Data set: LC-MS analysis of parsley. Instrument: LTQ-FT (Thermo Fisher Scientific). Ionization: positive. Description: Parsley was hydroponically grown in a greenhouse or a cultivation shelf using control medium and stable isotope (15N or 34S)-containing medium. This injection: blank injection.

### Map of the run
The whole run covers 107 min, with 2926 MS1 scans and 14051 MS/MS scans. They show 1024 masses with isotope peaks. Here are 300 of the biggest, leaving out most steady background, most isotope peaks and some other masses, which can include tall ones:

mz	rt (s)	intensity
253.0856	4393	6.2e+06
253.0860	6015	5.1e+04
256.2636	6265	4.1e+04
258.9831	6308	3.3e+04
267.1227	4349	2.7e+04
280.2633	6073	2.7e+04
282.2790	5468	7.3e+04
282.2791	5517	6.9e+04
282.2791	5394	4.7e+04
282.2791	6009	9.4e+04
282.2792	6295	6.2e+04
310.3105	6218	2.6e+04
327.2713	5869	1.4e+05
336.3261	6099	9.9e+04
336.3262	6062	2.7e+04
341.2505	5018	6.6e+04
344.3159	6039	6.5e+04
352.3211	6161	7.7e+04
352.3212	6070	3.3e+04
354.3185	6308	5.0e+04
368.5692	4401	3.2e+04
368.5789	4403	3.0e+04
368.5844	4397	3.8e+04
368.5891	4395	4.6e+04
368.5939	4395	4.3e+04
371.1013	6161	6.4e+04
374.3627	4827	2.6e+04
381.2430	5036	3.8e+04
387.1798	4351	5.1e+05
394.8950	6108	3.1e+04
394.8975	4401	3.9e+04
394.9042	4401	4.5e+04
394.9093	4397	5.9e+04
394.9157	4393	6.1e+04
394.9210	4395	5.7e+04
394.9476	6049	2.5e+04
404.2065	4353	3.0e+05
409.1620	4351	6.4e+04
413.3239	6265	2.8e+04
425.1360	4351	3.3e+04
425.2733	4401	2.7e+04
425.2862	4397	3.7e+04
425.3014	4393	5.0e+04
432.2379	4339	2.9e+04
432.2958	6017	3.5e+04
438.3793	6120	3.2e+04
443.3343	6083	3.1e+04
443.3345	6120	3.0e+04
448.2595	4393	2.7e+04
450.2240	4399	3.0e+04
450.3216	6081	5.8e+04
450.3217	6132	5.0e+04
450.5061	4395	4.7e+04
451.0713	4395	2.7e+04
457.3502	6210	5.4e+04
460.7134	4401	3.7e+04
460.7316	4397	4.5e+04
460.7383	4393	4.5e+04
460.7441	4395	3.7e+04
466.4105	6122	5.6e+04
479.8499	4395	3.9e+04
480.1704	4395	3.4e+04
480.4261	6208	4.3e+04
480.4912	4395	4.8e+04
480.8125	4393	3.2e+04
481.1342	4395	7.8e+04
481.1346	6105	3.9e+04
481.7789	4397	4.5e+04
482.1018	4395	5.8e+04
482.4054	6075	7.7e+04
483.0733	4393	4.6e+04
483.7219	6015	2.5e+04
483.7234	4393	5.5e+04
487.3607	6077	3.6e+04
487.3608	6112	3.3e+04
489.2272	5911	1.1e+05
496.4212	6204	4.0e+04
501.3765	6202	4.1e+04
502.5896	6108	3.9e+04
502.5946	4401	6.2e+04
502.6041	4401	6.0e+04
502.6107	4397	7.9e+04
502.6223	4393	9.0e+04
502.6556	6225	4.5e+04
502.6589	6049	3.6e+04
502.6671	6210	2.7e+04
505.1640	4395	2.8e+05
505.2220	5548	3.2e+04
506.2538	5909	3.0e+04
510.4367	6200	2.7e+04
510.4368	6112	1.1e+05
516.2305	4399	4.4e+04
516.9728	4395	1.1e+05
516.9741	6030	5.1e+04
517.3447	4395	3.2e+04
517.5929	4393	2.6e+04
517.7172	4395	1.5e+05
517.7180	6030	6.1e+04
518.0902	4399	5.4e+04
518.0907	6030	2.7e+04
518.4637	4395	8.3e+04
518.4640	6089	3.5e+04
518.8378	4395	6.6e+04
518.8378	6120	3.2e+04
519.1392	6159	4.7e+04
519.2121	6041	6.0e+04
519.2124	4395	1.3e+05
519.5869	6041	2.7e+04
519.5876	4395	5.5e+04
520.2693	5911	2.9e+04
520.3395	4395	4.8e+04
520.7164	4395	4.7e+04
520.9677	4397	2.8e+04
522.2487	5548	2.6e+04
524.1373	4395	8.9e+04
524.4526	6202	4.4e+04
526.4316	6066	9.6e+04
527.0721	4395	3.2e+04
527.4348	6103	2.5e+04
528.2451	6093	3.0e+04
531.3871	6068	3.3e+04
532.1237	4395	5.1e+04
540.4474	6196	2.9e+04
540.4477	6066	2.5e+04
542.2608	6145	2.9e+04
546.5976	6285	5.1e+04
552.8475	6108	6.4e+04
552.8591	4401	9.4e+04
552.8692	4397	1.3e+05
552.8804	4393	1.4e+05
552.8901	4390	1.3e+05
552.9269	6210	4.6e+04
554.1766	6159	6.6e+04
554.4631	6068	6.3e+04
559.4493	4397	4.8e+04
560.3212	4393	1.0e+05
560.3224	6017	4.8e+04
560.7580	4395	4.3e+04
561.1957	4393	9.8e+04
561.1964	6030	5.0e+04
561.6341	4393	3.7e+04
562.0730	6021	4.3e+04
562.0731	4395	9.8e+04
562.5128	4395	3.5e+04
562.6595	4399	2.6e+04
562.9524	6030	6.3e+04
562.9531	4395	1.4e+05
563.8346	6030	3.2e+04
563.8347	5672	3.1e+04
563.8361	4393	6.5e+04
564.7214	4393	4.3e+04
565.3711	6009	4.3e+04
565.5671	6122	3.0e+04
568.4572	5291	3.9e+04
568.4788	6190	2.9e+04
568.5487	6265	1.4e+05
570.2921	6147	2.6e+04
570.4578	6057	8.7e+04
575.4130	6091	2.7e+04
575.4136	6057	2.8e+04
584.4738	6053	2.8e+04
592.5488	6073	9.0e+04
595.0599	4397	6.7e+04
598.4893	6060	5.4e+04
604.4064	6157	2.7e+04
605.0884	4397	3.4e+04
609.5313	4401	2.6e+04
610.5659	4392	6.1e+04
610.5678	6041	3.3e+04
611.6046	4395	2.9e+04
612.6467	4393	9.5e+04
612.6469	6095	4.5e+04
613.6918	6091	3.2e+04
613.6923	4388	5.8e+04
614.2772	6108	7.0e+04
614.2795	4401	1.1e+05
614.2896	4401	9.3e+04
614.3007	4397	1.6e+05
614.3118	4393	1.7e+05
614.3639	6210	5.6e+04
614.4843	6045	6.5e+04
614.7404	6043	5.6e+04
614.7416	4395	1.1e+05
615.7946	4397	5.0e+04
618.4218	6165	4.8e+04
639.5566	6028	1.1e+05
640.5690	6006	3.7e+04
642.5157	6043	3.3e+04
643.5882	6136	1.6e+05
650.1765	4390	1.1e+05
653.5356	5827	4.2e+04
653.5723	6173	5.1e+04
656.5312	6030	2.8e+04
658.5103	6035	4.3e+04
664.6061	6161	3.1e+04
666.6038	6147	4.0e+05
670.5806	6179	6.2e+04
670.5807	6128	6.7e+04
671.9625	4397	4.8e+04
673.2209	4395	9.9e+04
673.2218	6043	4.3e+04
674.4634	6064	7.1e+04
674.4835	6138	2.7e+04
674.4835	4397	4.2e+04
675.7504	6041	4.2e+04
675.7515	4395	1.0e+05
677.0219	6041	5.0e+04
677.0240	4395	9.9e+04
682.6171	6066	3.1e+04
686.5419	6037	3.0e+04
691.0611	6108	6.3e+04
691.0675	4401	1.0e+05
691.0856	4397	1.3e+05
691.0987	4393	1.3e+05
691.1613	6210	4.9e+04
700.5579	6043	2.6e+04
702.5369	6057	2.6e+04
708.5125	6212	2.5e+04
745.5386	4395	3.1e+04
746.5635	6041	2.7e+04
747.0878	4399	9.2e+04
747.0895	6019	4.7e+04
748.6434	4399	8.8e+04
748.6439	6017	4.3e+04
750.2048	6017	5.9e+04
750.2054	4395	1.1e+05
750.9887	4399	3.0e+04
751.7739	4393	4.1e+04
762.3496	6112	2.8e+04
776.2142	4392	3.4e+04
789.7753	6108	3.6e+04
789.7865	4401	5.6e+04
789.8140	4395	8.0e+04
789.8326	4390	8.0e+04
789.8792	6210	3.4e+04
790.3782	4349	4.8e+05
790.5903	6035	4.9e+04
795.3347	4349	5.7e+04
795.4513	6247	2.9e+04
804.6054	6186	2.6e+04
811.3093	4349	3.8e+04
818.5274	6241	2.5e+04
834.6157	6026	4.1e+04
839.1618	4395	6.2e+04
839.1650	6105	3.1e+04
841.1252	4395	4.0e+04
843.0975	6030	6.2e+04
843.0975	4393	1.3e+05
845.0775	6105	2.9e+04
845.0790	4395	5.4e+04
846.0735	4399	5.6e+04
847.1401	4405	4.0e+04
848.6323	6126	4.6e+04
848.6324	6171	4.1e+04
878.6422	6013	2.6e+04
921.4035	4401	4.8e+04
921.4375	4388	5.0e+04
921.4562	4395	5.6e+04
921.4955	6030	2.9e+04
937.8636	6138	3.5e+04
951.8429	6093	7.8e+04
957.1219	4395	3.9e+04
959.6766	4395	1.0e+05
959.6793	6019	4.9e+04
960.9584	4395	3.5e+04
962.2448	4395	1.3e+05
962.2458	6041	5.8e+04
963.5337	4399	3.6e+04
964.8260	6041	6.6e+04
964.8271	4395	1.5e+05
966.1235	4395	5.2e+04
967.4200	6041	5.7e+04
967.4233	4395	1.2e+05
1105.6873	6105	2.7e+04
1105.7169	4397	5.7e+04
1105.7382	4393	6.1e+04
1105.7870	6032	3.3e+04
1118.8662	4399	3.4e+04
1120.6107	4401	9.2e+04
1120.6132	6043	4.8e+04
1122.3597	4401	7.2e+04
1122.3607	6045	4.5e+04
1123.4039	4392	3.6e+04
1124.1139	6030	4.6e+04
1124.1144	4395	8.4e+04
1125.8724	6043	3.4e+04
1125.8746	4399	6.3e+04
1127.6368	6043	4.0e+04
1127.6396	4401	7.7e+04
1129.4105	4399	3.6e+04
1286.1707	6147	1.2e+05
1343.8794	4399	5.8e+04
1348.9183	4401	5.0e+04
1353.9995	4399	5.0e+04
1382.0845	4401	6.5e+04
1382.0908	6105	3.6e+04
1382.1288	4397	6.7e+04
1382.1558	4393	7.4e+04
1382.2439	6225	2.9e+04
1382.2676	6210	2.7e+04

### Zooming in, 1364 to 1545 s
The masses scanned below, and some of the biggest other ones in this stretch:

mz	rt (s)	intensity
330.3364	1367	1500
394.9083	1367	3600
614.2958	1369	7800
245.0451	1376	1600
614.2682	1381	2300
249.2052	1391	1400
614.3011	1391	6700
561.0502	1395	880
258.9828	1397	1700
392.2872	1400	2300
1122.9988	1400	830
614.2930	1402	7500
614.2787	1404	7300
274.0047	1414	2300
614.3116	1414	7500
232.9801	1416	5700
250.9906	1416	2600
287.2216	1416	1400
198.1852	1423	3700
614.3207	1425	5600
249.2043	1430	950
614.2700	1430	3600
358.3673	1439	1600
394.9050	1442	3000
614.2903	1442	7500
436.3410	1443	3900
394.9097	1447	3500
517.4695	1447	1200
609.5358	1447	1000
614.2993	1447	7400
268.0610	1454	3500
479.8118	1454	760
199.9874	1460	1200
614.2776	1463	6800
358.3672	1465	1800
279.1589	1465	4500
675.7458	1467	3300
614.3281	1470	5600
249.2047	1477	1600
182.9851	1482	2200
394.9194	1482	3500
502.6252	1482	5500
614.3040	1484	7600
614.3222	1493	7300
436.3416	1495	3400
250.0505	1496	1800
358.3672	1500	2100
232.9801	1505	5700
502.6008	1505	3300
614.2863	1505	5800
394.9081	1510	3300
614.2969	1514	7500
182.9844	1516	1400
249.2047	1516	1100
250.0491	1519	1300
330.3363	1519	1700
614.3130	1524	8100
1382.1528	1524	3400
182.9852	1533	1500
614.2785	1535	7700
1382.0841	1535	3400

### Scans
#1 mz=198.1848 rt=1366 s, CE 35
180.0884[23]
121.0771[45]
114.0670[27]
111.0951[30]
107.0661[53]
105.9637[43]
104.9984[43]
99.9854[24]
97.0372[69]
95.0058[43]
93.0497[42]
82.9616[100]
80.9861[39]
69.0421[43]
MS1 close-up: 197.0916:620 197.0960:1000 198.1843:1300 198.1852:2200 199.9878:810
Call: Ion formula probably C12H24NO+. Much of the strong signal is not assigned to this ion.

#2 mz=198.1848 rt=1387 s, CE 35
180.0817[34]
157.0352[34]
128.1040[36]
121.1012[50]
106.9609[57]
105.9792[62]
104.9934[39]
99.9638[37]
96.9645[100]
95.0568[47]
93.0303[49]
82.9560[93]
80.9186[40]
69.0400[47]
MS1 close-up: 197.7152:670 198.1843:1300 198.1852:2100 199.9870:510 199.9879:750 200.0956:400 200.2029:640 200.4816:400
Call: Ion formula probably C12H24NO+. This scan alone may not settle the call. Much of the strong signal is not assigned to this ion.

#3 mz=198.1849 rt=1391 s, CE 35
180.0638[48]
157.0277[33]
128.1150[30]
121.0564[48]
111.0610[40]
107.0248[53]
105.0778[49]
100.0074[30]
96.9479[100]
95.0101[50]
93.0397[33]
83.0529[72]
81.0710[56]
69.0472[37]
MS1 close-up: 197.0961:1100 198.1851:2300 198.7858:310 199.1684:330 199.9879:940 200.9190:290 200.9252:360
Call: Ion formula probably C12H24NO+. Much of the strong signal is not assigned to this ion.

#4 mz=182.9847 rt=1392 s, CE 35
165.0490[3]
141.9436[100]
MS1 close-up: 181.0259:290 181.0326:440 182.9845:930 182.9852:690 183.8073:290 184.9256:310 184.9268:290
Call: Likely inorganic or metal-containing ion.

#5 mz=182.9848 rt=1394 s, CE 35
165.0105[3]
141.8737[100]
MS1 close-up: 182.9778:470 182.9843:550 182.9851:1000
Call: Likely inorganic or metal-containing ion.

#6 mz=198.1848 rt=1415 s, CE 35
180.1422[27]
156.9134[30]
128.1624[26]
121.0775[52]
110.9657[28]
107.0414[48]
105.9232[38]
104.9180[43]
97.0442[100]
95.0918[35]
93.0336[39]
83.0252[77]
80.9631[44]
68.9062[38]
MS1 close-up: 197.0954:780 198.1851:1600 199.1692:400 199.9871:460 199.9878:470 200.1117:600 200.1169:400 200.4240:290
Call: Ion formula probably C12H24NO+. Much of the strong signal is not assigned to this ion.

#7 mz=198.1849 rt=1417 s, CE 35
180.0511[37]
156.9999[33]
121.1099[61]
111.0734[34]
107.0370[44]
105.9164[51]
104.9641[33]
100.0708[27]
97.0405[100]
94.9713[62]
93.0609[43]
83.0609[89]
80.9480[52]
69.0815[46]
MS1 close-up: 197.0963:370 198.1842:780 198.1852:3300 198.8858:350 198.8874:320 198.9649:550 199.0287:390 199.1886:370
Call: Ion formula probably C12H24NO+. Much of the strong signal is not assigned to this ion.

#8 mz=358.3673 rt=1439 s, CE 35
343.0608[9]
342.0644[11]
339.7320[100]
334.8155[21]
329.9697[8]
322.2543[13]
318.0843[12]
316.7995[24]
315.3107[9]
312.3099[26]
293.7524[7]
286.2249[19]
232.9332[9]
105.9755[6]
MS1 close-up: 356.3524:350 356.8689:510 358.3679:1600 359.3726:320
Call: Ion formula probably C22H48NO2+. Much of the strong signal is not assigned to this ion.

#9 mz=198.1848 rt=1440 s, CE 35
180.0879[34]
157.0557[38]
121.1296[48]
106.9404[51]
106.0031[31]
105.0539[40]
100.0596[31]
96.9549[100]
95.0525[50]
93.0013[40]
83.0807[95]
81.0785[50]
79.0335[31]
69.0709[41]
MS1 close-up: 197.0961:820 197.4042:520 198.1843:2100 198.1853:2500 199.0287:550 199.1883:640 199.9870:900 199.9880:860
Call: Ion formula probably C12H24NO+. This scan alone may not settle the call. Much of the strong signal is not assigned to this ion. The spectrum may be mixed.

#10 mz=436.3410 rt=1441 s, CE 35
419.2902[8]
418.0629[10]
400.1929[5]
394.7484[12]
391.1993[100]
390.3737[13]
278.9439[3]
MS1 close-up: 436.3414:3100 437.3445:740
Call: Ion formula probably C26H46NO4+. This scan alone may not settle the call. Much of the strong signal is not assigned to this ion.

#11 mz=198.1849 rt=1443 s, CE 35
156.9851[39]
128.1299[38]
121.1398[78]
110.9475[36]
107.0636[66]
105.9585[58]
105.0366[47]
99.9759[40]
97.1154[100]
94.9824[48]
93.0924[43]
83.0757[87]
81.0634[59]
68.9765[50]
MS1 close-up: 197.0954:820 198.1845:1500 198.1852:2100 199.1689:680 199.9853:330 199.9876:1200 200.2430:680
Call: Ion formula probably C12H24NO+. Much of the strong signal is not assigned to this ion.

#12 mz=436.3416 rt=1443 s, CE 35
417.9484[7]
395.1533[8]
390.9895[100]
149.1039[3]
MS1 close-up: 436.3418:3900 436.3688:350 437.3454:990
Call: Ion formula probably C26H46NO4+. This scan alone may not settle the call. Much of the strong signal is not assigned to this ion.

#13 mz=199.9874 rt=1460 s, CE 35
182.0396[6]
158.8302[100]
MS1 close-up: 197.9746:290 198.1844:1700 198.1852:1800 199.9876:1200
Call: Likely inorganic or metal-containing ion.

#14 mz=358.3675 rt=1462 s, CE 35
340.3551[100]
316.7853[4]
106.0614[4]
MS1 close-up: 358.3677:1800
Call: Ion formula probably C22H48NO2+.

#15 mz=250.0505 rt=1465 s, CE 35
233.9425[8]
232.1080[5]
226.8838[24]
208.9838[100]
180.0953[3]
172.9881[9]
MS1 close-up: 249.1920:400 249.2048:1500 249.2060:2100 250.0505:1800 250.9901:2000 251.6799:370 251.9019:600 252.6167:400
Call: Likely inorganic or metal-containing ion.

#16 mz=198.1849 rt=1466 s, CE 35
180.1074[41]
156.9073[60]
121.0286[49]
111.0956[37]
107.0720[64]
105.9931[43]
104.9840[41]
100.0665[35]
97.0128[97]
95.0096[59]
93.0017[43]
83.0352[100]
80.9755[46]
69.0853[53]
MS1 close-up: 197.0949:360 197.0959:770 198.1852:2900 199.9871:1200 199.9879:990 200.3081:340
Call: Ion formula probably C12H24NO+. Much of the strong signal is not assigned to this ion.

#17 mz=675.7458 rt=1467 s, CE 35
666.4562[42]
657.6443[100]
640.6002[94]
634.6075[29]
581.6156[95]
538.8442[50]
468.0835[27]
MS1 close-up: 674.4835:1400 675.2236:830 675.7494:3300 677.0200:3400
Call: Likely inorganic or metal-containing ion.

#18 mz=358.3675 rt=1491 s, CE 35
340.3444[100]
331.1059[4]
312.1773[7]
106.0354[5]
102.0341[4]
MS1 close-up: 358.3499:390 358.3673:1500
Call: Ion formula probably C22H48NO2+. Much of the strong signal is not assigned to this ion.

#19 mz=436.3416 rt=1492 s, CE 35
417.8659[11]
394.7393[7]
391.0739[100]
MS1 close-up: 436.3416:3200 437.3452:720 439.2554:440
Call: Ion formula probably C26H46NO4+. Much of the strong signal is not assigned to this ion.

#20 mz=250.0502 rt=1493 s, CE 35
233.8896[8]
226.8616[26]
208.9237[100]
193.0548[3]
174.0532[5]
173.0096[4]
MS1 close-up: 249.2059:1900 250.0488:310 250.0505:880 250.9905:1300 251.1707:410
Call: Likely inorganic or metal-containing ion.

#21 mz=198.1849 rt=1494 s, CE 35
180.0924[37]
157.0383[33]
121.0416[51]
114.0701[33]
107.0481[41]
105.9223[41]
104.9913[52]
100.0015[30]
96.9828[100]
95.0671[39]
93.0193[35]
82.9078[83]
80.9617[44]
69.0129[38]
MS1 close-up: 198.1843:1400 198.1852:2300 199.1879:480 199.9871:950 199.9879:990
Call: No annotation.

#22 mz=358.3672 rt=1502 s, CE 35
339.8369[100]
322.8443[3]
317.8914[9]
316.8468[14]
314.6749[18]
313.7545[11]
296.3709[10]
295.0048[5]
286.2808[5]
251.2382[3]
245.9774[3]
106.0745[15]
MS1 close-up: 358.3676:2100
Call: Ion formula probably C22H48NO2+. Much of the strong signal is not assigned to this ion.

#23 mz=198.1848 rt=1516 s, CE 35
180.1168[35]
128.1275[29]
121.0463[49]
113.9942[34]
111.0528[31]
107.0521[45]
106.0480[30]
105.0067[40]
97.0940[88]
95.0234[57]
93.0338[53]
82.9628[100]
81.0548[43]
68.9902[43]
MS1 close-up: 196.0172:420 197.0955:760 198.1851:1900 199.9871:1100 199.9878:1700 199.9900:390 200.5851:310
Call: Not annotated.

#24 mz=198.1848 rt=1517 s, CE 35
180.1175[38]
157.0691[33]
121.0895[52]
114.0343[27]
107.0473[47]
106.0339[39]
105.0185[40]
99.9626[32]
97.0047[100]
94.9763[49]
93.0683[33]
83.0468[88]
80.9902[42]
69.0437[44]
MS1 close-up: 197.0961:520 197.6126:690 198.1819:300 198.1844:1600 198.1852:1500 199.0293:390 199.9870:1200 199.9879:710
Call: Ion formula probably C12H24NO+. Much of the strong signal is not assigned to this ion. The spectrum may be mixed.

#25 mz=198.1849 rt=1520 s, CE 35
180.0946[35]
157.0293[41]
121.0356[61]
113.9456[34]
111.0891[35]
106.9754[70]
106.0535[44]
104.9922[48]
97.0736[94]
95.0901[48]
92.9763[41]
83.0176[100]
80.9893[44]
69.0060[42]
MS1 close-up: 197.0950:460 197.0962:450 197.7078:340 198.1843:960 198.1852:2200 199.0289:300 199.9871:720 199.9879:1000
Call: Ion formula probably C12H24NO+. Much of the strong signal is not assigned to this ion.

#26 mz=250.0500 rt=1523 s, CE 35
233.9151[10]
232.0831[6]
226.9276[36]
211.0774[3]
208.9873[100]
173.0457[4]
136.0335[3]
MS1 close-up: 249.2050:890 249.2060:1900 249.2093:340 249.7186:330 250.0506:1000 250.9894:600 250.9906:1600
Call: Likely inorganic or metal-containing ion.

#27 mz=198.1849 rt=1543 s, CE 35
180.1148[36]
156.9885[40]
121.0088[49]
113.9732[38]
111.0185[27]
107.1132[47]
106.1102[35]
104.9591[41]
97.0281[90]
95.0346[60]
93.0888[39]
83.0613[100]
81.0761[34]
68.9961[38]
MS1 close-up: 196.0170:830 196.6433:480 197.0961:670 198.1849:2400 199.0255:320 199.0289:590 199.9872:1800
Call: Ion formula probably C12H24NO+. Much of the strong signal is not assigned to this ion.

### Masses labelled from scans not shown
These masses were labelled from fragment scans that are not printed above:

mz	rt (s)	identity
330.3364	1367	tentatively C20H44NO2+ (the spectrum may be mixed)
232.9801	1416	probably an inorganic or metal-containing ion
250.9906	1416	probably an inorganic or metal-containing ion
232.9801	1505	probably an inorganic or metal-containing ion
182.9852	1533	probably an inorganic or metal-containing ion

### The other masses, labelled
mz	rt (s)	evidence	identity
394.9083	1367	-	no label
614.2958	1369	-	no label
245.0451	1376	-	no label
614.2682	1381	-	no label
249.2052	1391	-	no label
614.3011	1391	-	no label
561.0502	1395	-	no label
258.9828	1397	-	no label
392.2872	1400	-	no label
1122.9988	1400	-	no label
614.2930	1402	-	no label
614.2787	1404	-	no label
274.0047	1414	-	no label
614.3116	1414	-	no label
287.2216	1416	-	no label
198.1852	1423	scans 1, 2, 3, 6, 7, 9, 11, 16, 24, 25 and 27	tentatively C12H24NO+ (the spectrum may be mixed)
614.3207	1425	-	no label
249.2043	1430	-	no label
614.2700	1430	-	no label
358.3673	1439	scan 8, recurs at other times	tentatively C22H48NO2+ (the spectrum may be mixed) (perhaps background, or a peak's tail)
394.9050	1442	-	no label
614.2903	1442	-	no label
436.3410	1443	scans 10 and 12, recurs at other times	tentatively C26H46NO4+ (the spectrum may be mixed) (perhaps background, or a peak's tail)
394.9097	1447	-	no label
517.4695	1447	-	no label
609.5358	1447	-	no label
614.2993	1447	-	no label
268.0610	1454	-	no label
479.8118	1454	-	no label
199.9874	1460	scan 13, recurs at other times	probably an inorganic or metal-containing ion (perhaps background, or a peak's tail)
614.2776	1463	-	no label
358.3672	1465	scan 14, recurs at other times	tentatively C22H48NO2+ (perhaps background, or a peak's tail)
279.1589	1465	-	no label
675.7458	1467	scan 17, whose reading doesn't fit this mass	no label
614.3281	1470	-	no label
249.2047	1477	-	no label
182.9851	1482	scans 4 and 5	probably an inorganic or metal-containing ion
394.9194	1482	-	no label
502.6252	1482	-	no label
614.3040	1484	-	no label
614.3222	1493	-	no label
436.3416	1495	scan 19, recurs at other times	tentatively C26H46NO4+ (the spectrum may be mixed) (perhaps background, or a peak's tail)
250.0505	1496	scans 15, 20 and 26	probably an inorganic or metal-containing ion
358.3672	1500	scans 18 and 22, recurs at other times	tentatively C22H48NO2+ (the spectrum may be mixed) (perhaps background, or a peak's tail)
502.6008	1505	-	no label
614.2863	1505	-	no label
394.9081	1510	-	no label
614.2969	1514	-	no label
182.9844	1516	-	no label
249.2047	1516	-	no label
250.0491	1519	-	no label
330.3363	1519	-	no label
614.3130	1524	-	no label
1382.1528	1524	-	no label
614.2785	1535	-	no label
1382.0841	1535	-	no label